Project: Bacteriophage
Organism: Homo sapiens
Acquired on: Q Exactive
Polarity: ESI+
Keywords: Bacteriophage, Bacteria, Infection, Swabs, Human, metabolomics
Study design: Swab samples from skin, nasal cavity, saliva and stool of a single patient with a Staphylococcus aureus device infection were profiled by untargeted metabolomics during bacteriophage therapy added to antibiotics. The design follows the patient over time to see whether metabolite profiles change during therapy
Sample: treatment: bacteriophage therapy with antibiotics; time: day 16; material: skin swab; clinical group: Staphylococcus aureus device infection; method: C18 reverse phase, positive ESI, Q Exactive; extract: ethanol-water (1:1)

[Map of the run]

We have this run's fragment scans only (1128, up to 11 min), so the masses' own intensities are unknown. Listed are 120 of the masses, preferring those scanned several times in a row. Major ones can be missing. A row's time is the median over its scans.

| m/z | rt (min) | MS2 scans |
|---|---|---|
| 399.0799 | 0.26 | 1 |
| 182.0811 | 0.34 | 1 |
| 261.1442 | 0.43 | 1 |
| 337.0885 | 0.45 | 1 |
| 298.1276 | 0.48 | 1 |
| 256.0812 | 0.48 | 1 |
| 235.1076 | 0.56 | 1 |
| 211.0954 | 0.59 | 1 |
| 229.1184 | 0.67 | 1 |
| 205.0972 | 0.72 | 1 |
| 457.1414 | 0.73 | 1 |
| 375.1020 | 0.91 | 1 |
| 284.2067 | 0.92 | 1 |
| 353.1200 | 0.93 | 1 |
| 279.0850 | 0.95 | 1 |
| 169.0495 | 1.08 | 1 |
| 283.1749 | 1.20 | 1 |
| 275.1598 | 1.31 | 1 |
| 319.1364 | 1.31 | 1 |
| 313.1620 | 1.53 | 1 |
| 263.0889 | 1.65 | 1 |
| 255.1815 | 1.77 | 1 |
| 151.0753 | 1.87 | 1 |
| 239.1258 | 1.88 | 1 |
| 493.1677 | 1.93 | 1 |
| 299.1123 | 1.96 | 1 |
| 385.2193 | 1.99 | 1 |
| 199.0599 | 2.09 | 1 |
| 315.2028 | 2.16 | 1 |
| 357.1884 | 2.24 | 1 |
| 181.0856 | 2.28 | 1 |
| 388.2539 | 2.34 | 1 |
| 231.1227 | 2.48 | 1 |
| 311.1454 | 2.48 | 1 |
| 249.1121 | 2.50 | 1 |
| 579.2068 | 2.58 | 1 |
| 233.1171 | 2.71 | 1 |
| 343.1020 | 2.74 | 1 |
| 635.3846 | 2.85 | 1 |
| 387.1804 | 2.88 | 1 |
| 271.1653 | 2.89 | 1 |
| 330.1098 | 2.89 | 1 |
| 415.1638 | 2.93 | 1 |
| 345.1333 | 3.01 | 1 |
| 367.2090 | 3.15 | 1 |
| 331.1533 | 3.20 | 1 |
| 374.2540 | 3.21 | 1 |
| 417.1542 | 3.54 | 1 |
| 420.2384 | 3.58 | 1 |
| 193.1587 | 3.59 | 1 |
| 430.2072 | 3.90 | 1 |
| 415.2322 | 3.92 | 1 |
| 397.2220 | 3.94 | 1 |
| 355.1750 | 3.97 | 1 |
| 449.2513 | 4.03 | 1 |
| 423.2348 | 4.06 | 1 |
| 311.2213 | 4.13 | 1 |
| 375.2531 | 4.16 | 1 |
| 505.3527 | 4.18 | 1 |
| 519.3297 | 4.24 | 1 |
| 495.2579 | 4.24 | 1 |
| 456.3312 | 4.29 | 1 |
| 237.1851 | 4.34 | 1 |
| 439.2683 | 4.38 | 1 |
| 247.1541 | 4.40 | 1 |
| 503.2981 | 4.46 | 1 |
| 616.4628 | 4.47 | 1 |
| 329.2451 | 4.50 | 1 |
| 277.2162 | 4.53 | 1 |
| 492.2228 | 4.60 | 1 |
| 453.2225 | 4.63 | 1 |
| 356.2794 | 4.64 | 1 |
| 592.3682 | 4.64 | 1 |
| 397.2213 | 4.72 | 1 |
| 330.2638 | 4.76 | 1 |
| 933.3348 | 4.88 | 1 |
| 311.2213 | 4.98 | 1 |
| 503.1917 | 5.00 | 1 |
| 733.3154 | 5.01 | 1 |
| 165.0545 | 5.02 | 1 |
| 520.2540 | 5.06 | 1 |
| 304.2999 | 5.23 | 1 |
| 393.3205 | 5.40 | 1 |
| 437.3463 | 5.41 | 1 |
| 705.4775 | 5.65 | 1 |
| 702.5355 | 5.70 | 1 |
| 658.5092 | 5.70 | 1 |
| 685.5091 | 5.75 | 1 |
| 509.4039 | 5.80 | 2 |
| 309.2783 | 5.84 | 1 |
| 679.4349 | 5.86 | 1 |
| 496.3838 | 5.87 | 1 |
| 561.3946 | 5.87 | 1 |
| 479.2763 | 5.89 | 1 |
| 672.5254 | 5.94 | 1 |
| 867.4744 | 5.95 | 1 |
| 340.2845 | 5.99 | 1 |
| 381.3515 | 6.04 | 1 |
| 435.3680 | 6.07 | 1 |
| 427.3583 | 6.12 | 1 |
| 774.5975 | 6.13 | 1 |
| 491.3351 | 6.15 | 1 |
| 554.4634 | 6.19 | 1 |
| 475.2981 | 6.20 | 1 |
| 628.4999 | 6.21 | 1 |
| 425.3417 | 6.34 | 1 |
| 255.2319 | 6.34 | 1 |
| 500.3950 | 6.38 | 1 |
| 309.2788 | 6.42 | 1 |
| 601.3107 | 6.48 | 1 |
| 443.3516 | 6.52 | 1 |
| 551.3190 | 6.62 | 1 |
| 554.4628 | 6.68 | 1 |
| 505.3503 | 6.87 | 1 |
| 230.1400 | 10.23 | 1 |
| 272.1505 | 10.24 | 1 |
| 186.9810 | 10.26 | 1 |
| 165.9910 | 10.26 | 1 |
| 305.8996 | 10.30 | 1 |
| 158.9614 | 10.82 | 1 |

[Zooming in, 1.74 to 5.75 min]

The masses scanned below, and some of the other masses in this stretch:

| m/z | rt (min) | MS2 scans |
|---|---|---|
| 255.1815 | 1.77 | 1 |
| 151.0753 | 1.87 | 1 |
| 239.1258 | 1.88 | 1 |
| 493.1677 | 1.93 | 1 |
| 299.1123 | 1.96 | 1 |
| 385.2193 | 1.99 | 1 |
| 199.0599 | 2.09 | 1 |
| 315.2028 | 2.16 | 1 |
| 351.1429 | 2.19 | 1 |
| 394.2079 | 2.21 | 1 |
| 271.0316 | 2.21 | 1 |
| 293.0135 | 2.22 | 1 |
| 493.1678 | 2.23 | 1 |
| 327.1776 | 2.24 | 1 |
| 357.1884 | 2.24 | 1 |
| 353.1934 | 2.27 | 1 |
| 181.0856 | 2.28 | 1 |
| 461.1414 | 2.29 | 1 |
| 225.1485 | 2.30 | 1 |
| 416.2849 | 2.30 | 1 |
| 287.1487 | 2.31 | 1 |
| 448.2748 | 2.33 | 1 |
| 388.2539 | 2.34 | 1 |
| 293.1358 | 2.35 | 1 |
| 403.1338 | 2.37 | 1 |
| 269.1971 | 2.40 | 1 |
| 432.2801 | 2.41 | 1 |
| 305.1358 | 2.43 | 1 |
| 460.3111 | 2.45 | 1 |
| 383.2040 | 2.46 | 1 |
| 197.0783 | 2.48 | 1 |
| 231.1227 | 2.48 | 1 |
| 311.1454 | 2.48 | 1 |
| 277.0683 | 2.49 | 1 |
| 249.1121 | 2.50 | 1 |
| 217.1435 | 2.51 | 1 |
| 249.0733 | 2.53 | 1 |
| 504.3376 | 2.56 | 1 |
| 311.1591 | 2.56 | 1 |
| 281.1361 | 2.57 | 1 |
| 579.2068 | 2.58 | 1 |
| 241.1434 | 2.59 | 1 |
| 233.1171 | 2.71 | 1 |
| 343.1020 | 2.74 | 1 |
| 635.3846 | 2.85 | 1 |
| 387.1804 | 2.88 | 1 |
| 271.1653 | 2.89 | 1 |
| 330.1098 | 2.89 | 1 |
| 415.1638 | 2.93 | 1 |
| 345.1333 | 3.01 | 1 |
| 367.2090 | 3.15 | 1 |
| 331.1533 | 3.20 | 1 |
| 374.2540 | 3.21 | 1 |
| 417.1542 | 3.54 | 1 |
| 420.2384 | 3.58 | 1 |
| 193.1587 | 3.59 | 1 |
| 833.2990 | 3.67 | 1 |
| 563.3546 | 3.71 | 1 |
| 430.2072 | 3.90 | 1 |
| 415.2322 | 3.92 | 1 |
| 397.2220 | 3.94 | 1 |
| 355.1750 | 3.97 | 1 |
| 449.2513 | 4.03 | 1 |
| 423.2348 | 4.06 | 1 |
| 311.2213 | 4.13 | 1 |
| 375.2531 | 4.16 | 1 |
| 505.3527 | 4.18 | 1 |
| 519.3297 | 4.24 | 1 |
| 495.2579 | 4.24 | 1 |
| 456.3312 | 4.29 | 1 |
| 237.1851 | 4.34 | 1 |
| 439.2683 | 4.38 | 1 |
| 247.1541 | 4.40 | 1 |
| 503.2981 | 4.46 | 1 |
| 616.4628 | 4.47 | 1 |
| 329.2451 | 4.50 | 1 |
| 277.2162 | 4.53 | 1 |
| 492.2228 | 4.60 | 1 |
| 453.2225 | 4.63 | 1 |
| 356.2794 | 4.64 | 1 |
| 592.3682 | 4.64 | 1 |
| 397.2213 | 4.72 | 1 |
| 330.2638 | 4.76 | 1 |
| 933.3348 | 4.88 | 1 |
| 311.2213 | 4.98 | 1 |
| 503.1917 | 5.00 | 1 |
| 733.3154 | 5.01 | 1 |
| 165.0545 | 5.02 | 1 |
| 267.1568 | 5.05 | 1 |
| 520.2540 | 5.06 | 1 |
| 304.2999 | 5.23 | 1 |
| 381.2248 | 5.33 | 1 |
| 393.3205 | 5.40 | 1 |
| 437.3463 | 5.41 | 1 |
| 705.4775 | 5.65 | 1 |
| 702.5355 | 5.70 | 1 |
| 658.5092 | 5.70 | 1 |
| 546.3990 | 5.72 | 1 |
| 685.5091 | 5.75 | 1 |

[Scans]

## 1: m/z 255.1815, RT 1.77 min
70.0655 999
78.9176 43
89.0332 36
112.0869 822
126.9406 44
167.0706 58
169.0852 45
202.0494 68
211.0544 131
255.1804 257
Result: Tentative composition C12H23N4O2+.
Fragment ions: 70.0655: C4H8N+; 112.0869: C5H10N3+; 255.1804: C12H23N4O2+ precursor

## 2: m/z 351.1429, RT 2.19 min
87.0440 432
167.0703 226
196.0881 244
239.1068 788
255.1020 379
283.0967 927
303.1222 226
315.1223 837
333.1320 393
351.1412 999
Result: Mass differences fit H2O to 333.1320, 2 H2O to 315.1223. Fragments with one fitting formula: 167.0703 C9H11O3+, 87.0440 C4H7O2+.

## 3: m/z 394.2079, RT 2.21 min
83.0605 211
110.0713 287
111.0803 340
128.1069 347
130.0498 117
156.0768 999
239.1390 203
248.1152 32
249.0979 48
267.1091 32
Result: C18H28N5O5+; most likely C18H27N5O5 as [M+H]+. No structure assigned. Likely class: Carboxylic acids and derivatives.
Ranked candidates for C18H27N5O5 [M+H]+: CCCCC=CC(=O)NC(CCC(N)=O)C(=O)NC(Cc1cnc[nH]1)C(=O)O (in silico) 0.13; other 0.87
Fragment ions: 83.0605: C4H7N2+; 110.0713: C5H8N3+; 111.0803: C7H11O+; 128.1069: C7H14NO+; 130.0498: C5H8NO3+; 156.0768: C6H10N3O2+; 239.1390: C12H19N2O3+; 249.0979: C11H13N4O3+

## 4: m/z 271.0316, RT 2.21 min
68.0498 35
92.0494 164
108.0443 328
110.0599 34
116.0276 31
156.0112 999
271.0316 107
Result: [M+H]+, C9H10N4O2S2, Cc1nnc(NS(=O)(=O)c2ccc(N)cc2)s1, sulfamethizole [level 2]. Compound class: Benzenoids > Benzene and substituted derivatives.
Fragment ions: 92.0494: C6H6N+ from *c1ccc(N)cc1; 108.0443: C6H6NO+; 110.0599: C6H8NO+; 116.0276: C3H6N3S+; 156.0112: C6H6NO2S+ from *S(=O)(=O)c1ccc(N)cc1; 271.0316: C9H11N4O2S2+ precursor

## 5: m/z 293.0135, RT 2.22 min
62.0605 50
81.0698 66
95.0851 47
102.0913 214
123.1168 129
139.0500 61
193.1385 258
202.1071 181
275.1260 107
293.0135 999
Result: Appears at about the same time as scan 4, and the two masses fit one molecule, C9H10N4O2S2, as [M+H]+ there and [M+Na]+ here. So this ion is probably C9H10N4NaO2S2+.

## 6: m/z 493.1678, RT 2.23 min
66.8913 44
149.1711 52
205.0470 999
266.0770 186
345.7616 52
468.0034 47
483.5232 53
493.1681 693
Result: Tentative composition C22H30NaO11+. A better scan would help confirm this.
Ranked candidates for C22H30O11 [M+Na]+: COc1cc(C(O)C(CO)Oc2c(OC)cc(C(O)C(O)CO)cc2OC)cc(OC)c1O (in silico) 0.10; other 0.90
Fragment ions: 205.0470: C9H10NaO4+; 266.0770: C11H15NaO6+•; 493.1681: C22H30NaO11+ precursor

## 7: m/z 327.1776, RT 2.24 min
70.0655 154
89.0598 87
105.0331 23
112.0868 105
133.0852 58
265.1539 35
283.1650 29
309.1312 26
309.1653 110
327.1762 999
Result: Fragments with one fitting formula: 112.0868 C5H10N3+, 105.0331 C7H5O+, 89.0598 C4H9O2+, 70.0655 C4H8N+.

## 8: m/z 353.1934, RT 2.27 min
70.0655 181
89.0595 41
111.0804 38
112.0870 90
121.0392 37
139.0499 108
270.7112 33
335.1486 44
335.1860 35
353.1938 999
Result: Ranked ion formulas (unconfirmed): C15H25N6O4+, score 0.73. The first would be C15H24N6O4 as [M+H]+. Assuming C15H25N6O4+: fragment formulas: 139.0499 C6H7N2O2+, 121.0392 C6H5N2O+, 112.0870 C5H10N3+, 111.0804 C7H11O+, 70.0655 C4H8N+.

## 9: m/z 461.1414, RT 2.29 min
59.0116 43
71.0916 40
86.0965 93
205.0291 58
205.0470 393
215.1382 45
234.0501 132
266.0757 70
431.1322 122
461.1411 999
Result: Fragments with one fitting formula: 86.0965 C5H12N+.

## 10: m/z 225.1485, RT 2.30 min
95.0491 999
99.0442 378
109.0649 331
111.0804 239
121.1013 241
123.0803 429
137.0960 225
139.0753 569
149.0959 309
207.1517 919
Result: C13H21O3+; most likely C13H20O3 as [M+H]+. No structure assigned.
Fragment ions: 95.0491: C6H7O+; 99.0442: C5H7O2+; 109.0649: C7H9O+; 111.0804: C7H11O+; 121.1013: C9H13+; 123.0803: C8H11O+; 137.0960: C9H13O+ loss of C4H8O2; 139.0753: C8H11O2+ loss of C5H10O; 149.0959: C10H13O+ loss of C3H8O2

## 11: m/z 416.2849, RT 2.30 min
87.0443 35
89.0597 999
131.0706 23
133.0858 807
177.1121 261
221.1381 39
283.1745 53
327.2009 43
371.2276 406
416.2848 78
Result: C18H42NO9+; most likely C18H38O9 as [M+NH4]+. No structure assigned. Likely class: Organooxygen compounds.
Ranked candidates for C18H38O9 [M+NH4]+: 3,6,9,12,15,18,21,24-octaoxahexacosan-1-ol, CCOCCOCCOCCOCCOCCOCCOCCOCCO 0.41; other 0.59
Fragment ions: 89.0597: C4H9O2+; 133.0858: C6H13O3+; 177.1121: C8H17O4+; 283.1745: C12H27O7+; 327.2009: C14H31O8+ loss of C4H11NO; 371.2276: C16H35O9+ loss of C2H7N; 416.2848: C18H42NO9+ precursor

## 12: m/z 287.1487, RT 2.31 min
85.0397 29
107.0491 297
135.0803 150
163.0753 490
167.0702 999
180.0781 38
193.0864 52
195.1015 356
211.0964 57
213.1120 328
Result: [M+H]+ of C14H22O6; best candidate, uncertain: COc1cc(CCCO)cc(OC)c1OC(CO)CO. Likely class: Benzene and substituted derivatives.
Ranked candidates for C14H22O6 [M+H]+: COc1cc(CCCO)cc(OC)c1OC(CO)CO 0.68; other 0.32
Fragment ions: 107.0491: C7H7O+; 135.0803: C9H11O+; 167.0702: C9H11O3+; 193.0864: C11H13O3+; 195.1015: C11H15O3+ loss of C3H8O3; 211.0964: C11H15O4+ loss of C3H8O2; 213.1120: C11H17O4+ loss of C3H6O2

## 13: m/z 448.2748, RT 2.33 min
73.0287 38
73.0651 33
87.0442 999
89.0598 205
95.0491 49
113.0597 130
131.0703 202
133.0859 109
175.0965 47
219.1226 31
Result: Tentative composition C18H42NO11+.
Fragment ions: 87.0442: C4H7O2+; 89.0598: C4H9O2+; 95.0491: C6H7O+; 113.0597: C6H9O2+; 131.0703: C6H11O3+; 133.0859: C6H13O3+; 175.0965: C8H15O4+

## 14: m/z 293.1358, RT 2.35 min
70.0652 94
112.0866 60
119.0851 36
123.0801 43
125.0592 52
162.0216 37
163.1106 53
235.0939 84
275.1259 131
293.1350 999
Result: Mass differences fit H2O to 275.1259. Ranked ion formulas (unconfirmed): C12H17N6O3+, score 0.83. The first would be C12H16N6O3 as [M+H]+. Assuming C12H17N6O3+: fragment formulas: 275.1259 C12H15N6O2+, 235.0939 C9H11N6O2+, 125.0592 C7H9O2+, 123.0801 C8H11O+, 112.0866 C5H10N3+, 70.0652 C4H8N+.

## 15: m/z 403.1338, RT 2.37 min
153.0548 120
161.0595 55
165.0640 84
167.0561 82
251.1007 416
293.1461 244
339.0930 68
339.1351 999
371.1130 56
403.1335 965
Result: Fragments with one fitting formula: 167.0561 C6H7N4O2+, 153.0548 C8H9O3+.

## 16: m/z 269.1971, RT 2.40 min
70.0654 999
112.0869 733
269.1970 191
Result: Tentative composition C13H25N4O2+.
Fragment ions: 70.0654: C4H8N+; 112.0869: C5H10N3+; 269.1970: C13H25N4O2+ precursor

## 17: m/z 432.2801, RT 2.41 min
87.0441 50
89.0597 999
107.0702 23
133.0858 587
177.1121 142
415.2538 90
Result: Likely Nonaethylene glycol, OCCOCCOCCOCCOCCOCCOCCOCCOCCO (C18H38O10, [M+NH4]+). Likely class: Organooxygen compounds.
Ranked candidates for C18H38O10 [M+NH4]+: Nonaethylene glycol, OCCOCCOCCOCCOCCOCCOCCOCCOCCO 0.88; other 0.12
Fragment ions: 87.0441: C4H7O2+; 89.0597: C4H9O2+ from *CCOCCO; 133.0858: C6H13O3+ from *CCOCCOCCO; 177.1121: C8H17O4+ from *CCOCCOCCOCCO; 415.2538: C18H39O10+ loss of NH3

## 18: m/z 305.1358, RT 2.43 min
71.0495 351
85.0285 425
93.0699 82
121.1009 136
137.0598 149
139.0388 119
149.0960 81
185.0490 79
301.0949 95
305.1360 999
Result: C15H22NaO5+; most likely C15H22O5 as [M+Na]+. No structure assigned.
Fragment ions: 71.0495: C4H7O+; 85.0285: C4H5O2+; 93.0699: C7H9+; 121.1009: C9H13+; 137.0598: C8H9O2+; 139.0388: C7H7O3+; 149.0960: C10H13O+; 305.1360: C15H22NaO5+ precursor

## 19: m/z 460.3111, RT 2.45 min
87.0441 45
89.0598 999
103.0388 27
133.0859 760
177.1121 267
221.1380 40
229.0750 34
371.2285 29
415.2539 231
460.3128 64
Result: [M+NH4]+ of C20H42O10; best candidate, uncertain: PEG-10EO, CCOCCOCCOCCOCCOCCOCCOCCOCCOCCO. Likely class: Organooxygen compounds.
Ranked candidates for C20H42O10 [M+NH4]+: PEG-10EO, CCOCCOCCOCCOCCOCCOCCOCCOCCOCCO 0.55; other 0.45
Fragment ions: 87.0441: C4H7O2+; 89.0598: C4H9O2+; 133.0859: C6H13O3+; 177.1121: C8H17O4+; 221.1380: C10H21O5+; 415.2539: C18H39O10+ loss of C2H7N; 460.3128: C20H46NO10+ precursor

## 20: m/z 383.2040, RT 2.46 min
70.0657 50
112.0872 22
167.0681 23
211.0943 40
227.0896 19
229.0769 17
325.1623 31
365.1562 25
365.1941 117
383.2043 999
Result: Mass differences fit H2O to 365.1941. Fragments with one fitting formula: 112.0872 C5H10N3+.

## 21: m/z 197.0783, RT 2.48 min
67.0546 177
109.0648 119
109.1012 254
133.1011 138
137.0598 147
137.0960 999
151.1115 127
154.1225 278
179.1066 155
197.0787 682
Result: Tentative composition C8H14NaO4+. Much of the strong signal is not assigned to this ion.

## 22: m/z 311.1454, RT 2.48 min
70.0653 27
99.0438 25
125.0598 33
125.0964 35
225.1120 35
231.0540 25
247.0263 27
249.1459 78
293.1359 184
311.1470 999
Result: Mass differences fit H2O to 293.1359. Fragments with one fitting formula: 125.0964 C8H13O+, 125.0598 C7H9O2+, 99.0438 C5H7O2+, 70.0653 C4H8N+.

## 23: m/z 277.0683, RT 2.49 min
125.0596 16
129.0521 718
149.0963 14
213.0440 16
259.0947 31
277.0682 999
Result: [M+Na]+ of C12H14O6; best candidate, uncertain: 2-[2-(2-hydroxyethoxy)ethoxycarbonyl]benzoic acid, O=C(O)c1ccccc1C(=O)OCCOCCO. Likely class: Benzene and substituted derivatives.
Ranked candidates for C12H14O6 [M+Na]+: 2-[2-(2-hydroxyethoxy)ethoxycarbonyl]benzoic acid, O=C(O)c1ccccc1C(=O)OCCOCCO 0.54; other 0.46
Fragment ions: 129.0521: C4H10NaO3+; 277.0682: C12H14NaO6+ precursor

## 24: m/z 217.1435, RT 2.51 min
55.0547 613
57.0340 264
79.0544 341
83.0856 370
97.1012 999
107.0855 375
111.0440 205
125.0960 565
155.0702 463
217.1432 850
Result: A weak lead: MG 8:0;O, C11H22O5, [M+H-H2O]+.
Fragment ions: 55.0547: C4H7+; 57.0340: C3H5O+; 79.0544: C6H7+; 83.0856: C6H11+; 97.1012: C7H13+; 107.0855: C8H11+; 111.0440: C6H7O2+; 125.0960: C8H13O+ loss of C3H8O3; 155.0702: C8H11O3+; 217.1432: C11H21O4+ precursor

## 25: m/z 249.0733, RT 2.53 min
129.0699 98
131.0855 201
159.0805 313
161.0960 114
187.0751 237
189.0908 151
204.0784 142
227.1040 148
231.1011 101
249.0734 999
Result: Tentative composition C11H14NaO5+. Another ion of the same compound would help confirm this.

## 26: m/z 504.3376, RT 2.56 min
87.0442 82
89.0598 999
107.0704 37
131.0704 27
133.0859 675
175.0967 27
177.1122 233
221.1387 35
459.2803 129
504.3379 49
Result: [M+NH4]+ of C22H46O11; best candidate, uncertain: CCOCCOCCOCCOCCOCCOCCOCCOCCOCCOCCO. Likely class: Organooxygen compounds.
Ranked candidates for C22H46O11 [M+NH4]+: CCOCCOCCOCCOCCOCCOCCOCCOCCOCCOCCO 0.64; OCCOCCOCCOCCOCCCCOCCOCCOCCOCCOCCO 0.03; other 0.33
Fragment ions: 87.0442: C4H7O2+; 89.0598: C4H9O2+; 133.0859: C6H13O3+; 177.1122: C8H17O4+; 459.2803: C20H43O11+ loss of C2H7N; 504.3379: C22H50NO11+ precursor

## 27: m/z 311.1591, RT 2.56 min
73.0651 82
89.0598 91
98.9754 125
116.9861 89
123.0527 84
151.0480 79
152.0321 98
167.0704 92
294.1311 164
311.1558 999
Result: Fragments with one fitting formula: 167.0704 C9H11O3+, 89.0598 C4H9O2+, 73.0651 C4H9O+.

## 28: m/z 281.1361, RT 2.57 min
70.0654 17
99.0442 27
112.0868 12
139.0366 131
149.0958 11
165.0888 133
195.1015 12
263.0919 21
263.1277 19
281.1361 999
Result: Ranked ion formulas (unconfirmed): C11H17N6O3+, score 0.54. The first would be C11H16N6O3 as [M+H]+. Assuming C11H17N6O3+: peaks explained: 165.0888 C6H9N6+, 112.0868 C5H10N3+, 99.0442 C5H7O2+, 70.0654 C4H8N+.

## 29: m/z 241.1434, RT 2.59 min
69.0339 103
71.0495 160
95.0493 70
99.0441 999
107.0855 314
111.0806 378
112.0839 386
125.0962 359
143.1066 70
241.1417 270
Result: C13H21O4+; most likely C13H20O4 as [M+H]+. No structure assigned.
Ranked candidates for C13H20O4 [M+H]+: 6,6-dimethylundecane-2,5,7,10-tetrone, CC(=O)CCC(=O)C(C)(C)C(=O)CCC(C)=O (in silico) 0.09; tridecane-2,5,9,12-tetrone, CC(=O)CCC(=O)CCCC(=O)CCC(C)=O 0.05; tridecane-2,5,8,12-tetrone, CC(=O)CCCC(=O)CCC(=O)CCC(C)=O 0.03; other 0.83
Fragment ions: 69.0339: C4H5O+; 71.0495: C4H7O+; 95.0493: C6H7O+; 99.0441: C5H7O2+; 107.0855: C8H11+; 111.0806: C7H11O+; 125.0962: C8H13O+; 143.1066: C8H15O2+ loss of C5H6O2; 241.1417: C13H21O4+ precursor

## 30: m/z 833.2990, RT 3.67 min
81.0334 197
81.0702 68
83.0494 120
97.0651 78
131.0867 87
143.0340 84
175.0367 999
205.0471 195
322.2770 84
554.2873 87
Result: Fragments with one fitting formula: 143.0340 C6H7O4+, 97.0651 C6H9O+, 83.0494 C5H7O+, 81.0702 C6H9+, 81.0334 C5H5O+.

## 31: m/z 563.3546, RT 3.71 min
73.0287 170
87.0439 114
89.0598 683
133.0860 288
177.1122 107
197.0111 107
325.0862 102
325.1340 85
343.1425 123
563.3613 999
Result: Fragments with one fitting formula: 133.0860 C6H13O3+, 89.0598 C4H9O2+, 87.0439 C4H7O2+, 73.0287 C3H5O2+.

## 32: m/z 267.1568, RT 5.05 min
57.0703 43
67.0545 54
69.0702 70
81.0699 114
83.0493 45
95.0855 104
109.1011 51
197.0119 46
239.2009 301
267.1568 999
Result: Tentative composition C13H24NaO4+. Possibly formed in the source.
Fragment ions: 57.0703: C4H9+; 67.0545: C5H7+; 69.0702: C5H9+; 81.0699: C6H9+; 83.0493: C5H7O+; 95.0855: C7H11+; 109.1011: C8H13+; 267.1568: C13H24NaO4+ precursor

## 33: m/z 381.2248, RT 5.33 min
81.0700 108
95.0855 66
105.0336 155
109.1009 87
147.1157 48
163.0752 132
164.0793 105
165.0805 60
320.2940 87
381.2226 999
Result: Tentative composition C19H34NaO6+. Another ion of the same compound would help confirm this.
Fragment ions: 81.0700: C6H9+; 95.0855: C7H11+; 105.0336: C7H5O+; 109.1009: C8H13+; 163.0752: C10H11O2+; 381.2226: C19H34NaO6+ precursor

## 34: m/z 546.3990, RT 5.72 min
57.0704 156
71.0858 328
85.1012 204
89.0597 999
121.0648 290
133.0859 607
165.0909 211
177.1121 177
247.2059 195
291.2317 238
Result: [M+NH4]+ of C29H52O8; a weak lead is CCCCCCCCCc1ccc(OCCOCCOCCOCCOCCOCCOCCO)cc1 or something close to it. Likely class: Benzene and substituted derivatives.
Ranked candidates for C29H52O8 [M+NH4]+: CCCCCCCCCc1ccc(OCCOCCOCCOCCOCCOCCOCCO)cc1 0.22; CCCCCCC(C)(C)c1ccc(OCCOCCOCCOCCOCCOCCOCCO)cc1 0.18; other 0.60
Fragment ions: 57.0704: C4H9+; 71.0858: C5H11+; 85.1012: C6H13+; 121.0648: C8H9O+; 165.0909: C10H13O2+; 247.2059: C17H27O+; 291.2317: C19H31O2+

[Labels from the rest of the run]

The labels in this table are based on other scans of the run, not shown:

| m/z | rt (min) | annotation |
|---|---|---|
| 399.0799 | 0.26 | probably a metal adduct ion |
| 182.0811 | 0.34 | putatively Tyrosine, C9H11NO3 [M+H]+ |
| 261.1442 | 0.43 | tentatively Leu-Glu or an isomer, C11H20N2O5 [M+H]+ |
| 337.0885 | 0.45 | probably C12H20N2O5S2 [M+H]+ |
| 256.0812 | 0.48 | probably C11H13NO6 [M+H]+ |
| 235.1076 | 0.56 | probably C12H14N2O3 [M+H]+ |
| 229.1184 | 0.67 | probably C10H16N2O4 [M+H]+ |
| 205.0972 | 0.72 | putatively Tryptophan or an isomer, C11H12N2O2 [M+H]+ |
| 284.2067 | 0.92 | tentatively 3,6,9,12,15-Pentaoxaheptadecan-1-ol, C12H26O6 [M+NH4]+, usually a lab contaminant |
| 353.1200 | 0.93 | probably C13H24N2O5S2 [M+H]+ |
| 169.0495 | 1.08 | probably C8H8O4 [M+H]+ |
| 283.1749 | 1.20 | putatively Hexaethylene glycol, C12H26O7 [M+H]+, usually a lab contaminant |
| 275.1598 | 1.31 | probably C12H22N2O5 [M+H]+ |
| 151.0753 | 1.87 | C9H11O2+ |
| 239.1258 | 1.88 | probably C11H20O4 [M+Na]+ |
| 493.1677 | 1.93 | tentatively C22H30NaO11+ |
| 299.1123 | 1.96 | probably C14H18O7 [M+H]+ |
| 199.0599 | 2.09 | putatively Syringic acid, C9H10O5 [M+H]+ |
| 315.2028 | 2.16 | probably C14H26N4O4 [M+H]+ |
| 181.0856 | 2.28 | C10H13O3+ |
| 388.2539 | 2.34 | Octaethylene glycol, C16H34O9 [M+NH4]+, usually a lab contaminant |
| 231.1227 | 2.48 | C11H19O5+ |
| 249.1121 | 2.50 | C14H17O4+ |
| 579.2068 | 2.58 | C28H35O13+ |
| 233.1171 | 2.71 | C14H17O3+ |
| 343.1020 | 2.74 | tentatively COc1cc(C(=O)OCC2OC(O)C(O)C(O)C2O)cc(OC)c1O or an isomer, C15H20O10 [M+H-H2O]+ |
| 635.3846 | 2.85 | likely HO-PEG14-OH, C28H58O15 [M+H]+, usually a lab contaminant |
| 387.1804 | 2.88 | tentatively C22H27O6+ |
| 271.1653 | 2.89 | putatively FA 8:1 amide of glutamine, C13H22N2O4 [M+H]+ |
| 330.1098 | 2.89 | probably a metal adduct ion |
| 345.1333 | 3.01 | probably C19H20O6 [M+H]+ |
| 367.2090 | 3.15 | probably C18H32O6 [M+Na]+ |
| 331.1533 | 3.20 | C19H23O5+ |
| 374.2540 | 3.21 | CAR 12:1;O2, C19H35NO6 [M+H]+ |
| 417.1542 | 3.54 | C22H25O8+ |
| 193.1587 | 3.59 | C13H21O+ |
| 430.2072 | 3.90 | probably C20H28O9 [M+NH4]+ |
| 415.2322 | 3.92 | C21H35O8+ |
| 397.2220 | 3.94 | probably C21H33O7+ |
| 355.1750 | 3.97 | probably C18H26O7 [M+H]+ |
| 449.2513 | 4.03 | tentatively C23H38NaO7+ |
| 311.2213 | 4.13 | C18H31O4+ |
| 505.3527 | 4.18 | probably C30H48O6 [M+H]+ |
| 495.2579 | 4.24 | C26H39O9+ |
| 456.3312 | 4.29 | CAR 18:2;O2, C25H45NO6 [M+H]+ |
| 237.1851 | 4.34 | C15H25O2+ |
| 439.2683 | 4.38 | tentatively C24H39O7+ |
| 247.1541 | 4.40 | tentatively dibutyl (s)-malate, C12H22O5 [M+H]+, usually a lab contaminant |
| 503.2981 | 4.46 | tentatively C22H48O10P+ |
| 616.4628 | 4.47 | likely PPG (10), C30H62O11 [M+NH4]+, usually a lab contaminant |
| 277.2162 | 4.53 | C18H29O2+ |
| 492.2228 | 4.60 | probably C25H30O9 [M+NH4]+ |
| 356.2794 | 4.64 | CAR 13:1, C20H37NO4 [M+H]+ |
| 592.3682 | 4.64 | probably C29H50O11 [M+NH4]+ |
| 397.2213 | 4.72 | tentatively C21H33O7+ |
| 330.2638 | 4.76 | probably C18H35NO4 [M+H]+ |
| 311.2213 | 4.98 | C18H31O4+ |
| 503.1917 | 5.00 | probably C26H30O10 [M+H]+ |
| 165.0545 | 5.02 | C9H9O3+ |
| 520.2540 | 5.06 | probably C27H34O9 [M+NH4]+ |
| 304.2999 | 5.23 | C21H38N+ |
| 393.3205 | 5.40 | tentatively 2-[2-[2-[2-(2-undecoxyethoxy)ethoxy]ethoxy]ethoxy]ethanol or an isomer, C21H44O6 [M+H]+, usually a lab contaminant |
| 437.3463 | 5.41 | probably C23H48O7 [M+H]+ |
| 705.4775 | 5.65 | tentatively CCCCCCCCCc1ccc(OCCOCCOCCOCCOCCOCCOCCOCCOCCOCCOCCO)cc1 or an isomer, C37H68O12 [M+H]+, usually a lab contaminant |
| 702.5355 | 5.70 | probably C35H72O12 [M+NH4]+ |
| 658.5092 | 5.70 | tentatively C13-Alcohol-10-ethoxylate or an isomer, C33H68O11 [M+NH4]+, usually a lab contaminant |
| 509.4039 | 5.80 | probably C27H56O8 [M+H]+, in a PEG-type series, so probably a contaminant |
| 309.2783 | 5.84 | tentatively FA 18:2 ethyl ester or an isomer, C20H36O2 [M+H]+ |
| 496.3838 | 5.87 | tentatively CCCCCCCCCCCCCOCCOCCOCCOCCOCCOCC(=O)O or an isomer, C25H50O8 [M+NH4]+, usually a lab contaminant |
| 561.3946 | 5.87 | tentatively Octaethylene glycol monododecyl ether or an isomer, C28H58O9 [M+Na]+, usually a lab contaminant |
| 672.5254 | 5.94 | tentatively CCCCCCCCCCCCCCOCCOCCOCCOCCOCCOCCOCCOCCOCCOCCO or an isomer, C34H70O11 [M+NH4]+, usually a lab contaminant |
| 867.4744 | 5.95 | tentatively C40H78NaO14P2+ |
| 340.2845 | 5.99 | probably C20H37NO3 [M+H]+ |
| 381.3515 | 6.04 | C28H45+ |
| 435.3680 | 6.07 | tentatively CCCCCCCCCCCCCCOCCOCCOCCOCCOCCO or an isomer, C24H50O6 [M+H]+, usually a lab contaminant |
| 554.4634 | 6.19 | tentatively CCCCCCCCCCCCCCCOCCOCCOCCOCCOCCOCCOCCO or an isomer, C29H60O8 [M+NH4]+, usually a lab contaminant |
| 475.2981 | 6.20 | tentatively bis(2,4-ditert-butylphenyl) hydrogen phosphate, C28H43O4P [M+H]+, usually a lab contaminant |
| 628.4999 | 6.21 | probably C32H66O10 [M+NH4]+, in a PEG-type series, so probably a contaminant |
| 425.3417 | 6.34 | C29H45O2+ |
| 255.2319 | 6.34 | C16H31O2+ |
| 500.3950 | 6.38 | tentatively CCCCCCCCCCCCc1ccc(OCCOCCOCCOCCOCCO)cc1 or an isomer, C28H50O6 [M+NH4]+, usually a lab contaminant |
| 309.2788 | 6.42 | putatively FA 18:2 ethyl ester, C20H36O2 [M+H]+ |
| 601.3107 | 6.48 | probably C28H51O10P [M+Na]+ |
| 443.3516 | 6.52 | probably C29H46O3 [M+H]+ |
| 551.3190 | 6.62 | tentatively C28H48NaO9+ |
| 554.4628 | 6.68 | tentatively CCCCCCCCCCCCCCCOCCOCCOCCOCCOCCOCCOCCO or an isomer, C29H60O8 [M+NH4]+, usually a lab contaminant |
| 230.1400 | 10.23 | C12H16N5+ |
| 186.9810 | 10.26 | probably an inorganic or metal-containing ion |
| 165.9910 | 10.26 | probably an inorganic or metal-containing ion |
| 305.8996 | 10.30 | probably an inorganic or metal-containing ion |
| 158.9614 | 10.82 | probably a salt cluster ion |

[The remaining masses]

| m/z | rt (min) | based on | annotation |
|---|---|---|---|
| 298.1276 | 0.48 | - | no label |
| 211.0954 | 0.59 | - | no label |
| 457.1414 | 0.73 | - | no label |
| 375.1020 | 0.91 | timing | probably [M+Na]+ of the molecule that gives 353.1200 (C13H24N2O5S2) |
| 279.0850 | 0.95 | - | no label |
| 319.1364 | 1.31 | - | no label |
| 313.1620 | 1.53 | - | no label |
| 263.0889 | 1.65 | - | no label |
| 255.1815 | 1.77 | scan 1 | tentatively C12H23N4O2+ |
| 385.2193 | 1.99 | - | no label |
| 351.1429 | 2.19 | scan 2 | no label |
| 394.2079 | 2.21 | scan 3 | probably C18H27N5O5 [M+H]+ |
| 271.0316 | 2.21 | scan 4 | putatively sulfamethizole, C9H10N4O2S2 [M+H]+, often an added standard |
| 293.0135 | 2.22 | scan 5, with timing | probably [M+Na]+ of the molecule that gives 271.0316 (putatively sulfamethizole), often an added standard |
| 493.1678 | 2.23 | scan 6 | tentatively C22H30NaO11+ |
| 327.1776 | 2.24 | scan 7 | no label |
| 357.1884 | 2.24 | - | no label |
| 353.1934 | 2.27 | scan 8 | no label |
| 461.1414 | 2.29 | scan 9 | no label |
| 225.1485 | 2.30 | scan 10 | probably C13H20O3 [M+H]+ |
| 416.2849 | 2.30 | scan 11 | probably C18H38O9 [M+NH4]+, in a PEG-type series, so probably a contaminant |
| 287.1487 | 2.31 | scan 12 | tentatively COc1cc(CCCO)cc(OC)c1OC(CO)CO, C14H22O6 [M+H]+ |
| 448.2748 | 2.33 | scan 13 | tentatively C18H42NO11+ |
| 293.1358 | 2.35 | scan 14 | no label |
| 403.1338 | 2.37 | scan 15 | no label |
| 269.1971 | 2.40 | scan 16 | tentatively C13H25N4O2+ |
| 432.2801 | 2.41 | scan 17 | likely Nonaethylene glycol, C18H38O10 [M+NH4]+, usually a lab contaminant |
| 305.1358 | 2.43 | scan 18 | probably C15H22O5 [M+Na]+ |
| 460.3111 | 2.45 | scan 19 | tentatively PEG-10EO, C20H42O10 [M+NH4]+, usually a lab contaminant |
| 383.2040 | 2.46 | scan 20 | no label |
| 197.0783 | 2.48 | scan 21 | tentatively C8H14NaO4+ (the spectrum may be mixed) |
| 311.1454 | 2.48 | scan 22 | no label |
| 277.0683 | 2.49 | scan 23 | tentatively 2-[2-(2-hydroxyethoxy)ethoxycarbonyl]benzoic acid, C12H14O6 [M+Na]+, usually a lab contaminant |
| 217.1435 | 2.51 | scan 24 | tentatively MG 8:0;O, C11H22O5 [M+H-H2O]+ |
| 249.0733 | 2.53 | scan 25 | tentatively C11H14NaO5+ |
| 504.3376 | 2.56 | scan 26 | tentatively CCOCCOCCOCCOCCOCCOCCOCCOCCOCCOCCO, C22H46O11 [M+NH4]+, usually a lab contaminant |
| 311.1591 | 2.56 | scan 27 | no label |
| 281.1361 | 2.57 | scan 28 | no label |
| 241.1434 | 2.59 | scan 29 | probably C13H20O4 [M+H]+ |
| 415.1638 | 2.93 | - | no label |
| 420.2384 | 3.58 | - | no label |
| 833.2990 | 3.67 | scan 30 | no label |
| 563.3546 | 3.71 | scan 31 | no label |
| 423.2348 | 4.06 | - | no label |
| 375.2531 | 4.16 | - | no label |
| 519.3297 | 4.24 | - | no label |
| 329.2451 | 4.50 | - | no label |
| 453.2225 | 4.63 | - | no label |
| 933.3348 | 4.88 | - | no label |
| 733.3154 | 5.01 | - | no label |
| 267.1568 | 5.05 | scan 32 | tentatively C13H24NaO4+ |
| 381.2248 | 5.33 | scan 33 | tentatively C19H34NaO6+ |
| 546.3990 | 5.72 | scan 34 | tentatively CCCCCCCCCc1ccc(OCCOCCOCCOCCOCCOCCOCCO)cc1 or an isomer, C29H52O8 [M+NH4]+, usually a lab contaminant |
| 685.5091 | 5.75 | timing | probably [M+H]+ of the molecule that gives 702.5355 (C35H72O12) |
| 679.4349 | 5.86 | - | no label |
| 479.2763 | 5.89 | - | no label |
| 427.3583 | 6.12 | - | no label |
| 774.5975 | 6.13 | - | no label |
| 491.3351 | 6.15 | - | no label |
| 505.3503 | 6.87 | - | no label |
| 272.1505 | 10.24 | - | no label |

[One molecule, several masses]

- At 0.93 min, 2 masses probably come from one molecule, C13H24N2O5S2: 353.1200 [M+H]+ and 375.1020 [M+Na]+.
- At 2.21 min, 2 masses probably come from one molecule, putatively sulfamethizole (C9H10N4O2S2), often an added standard: 271.0316 [M+H]+ and 293.0135 [M+Na]+.
- At 5.70 min, 2 masses probably come from one molecule, C35H72O12: 702.5355 [M+NH4]+ and 685.5091 [M+H]+.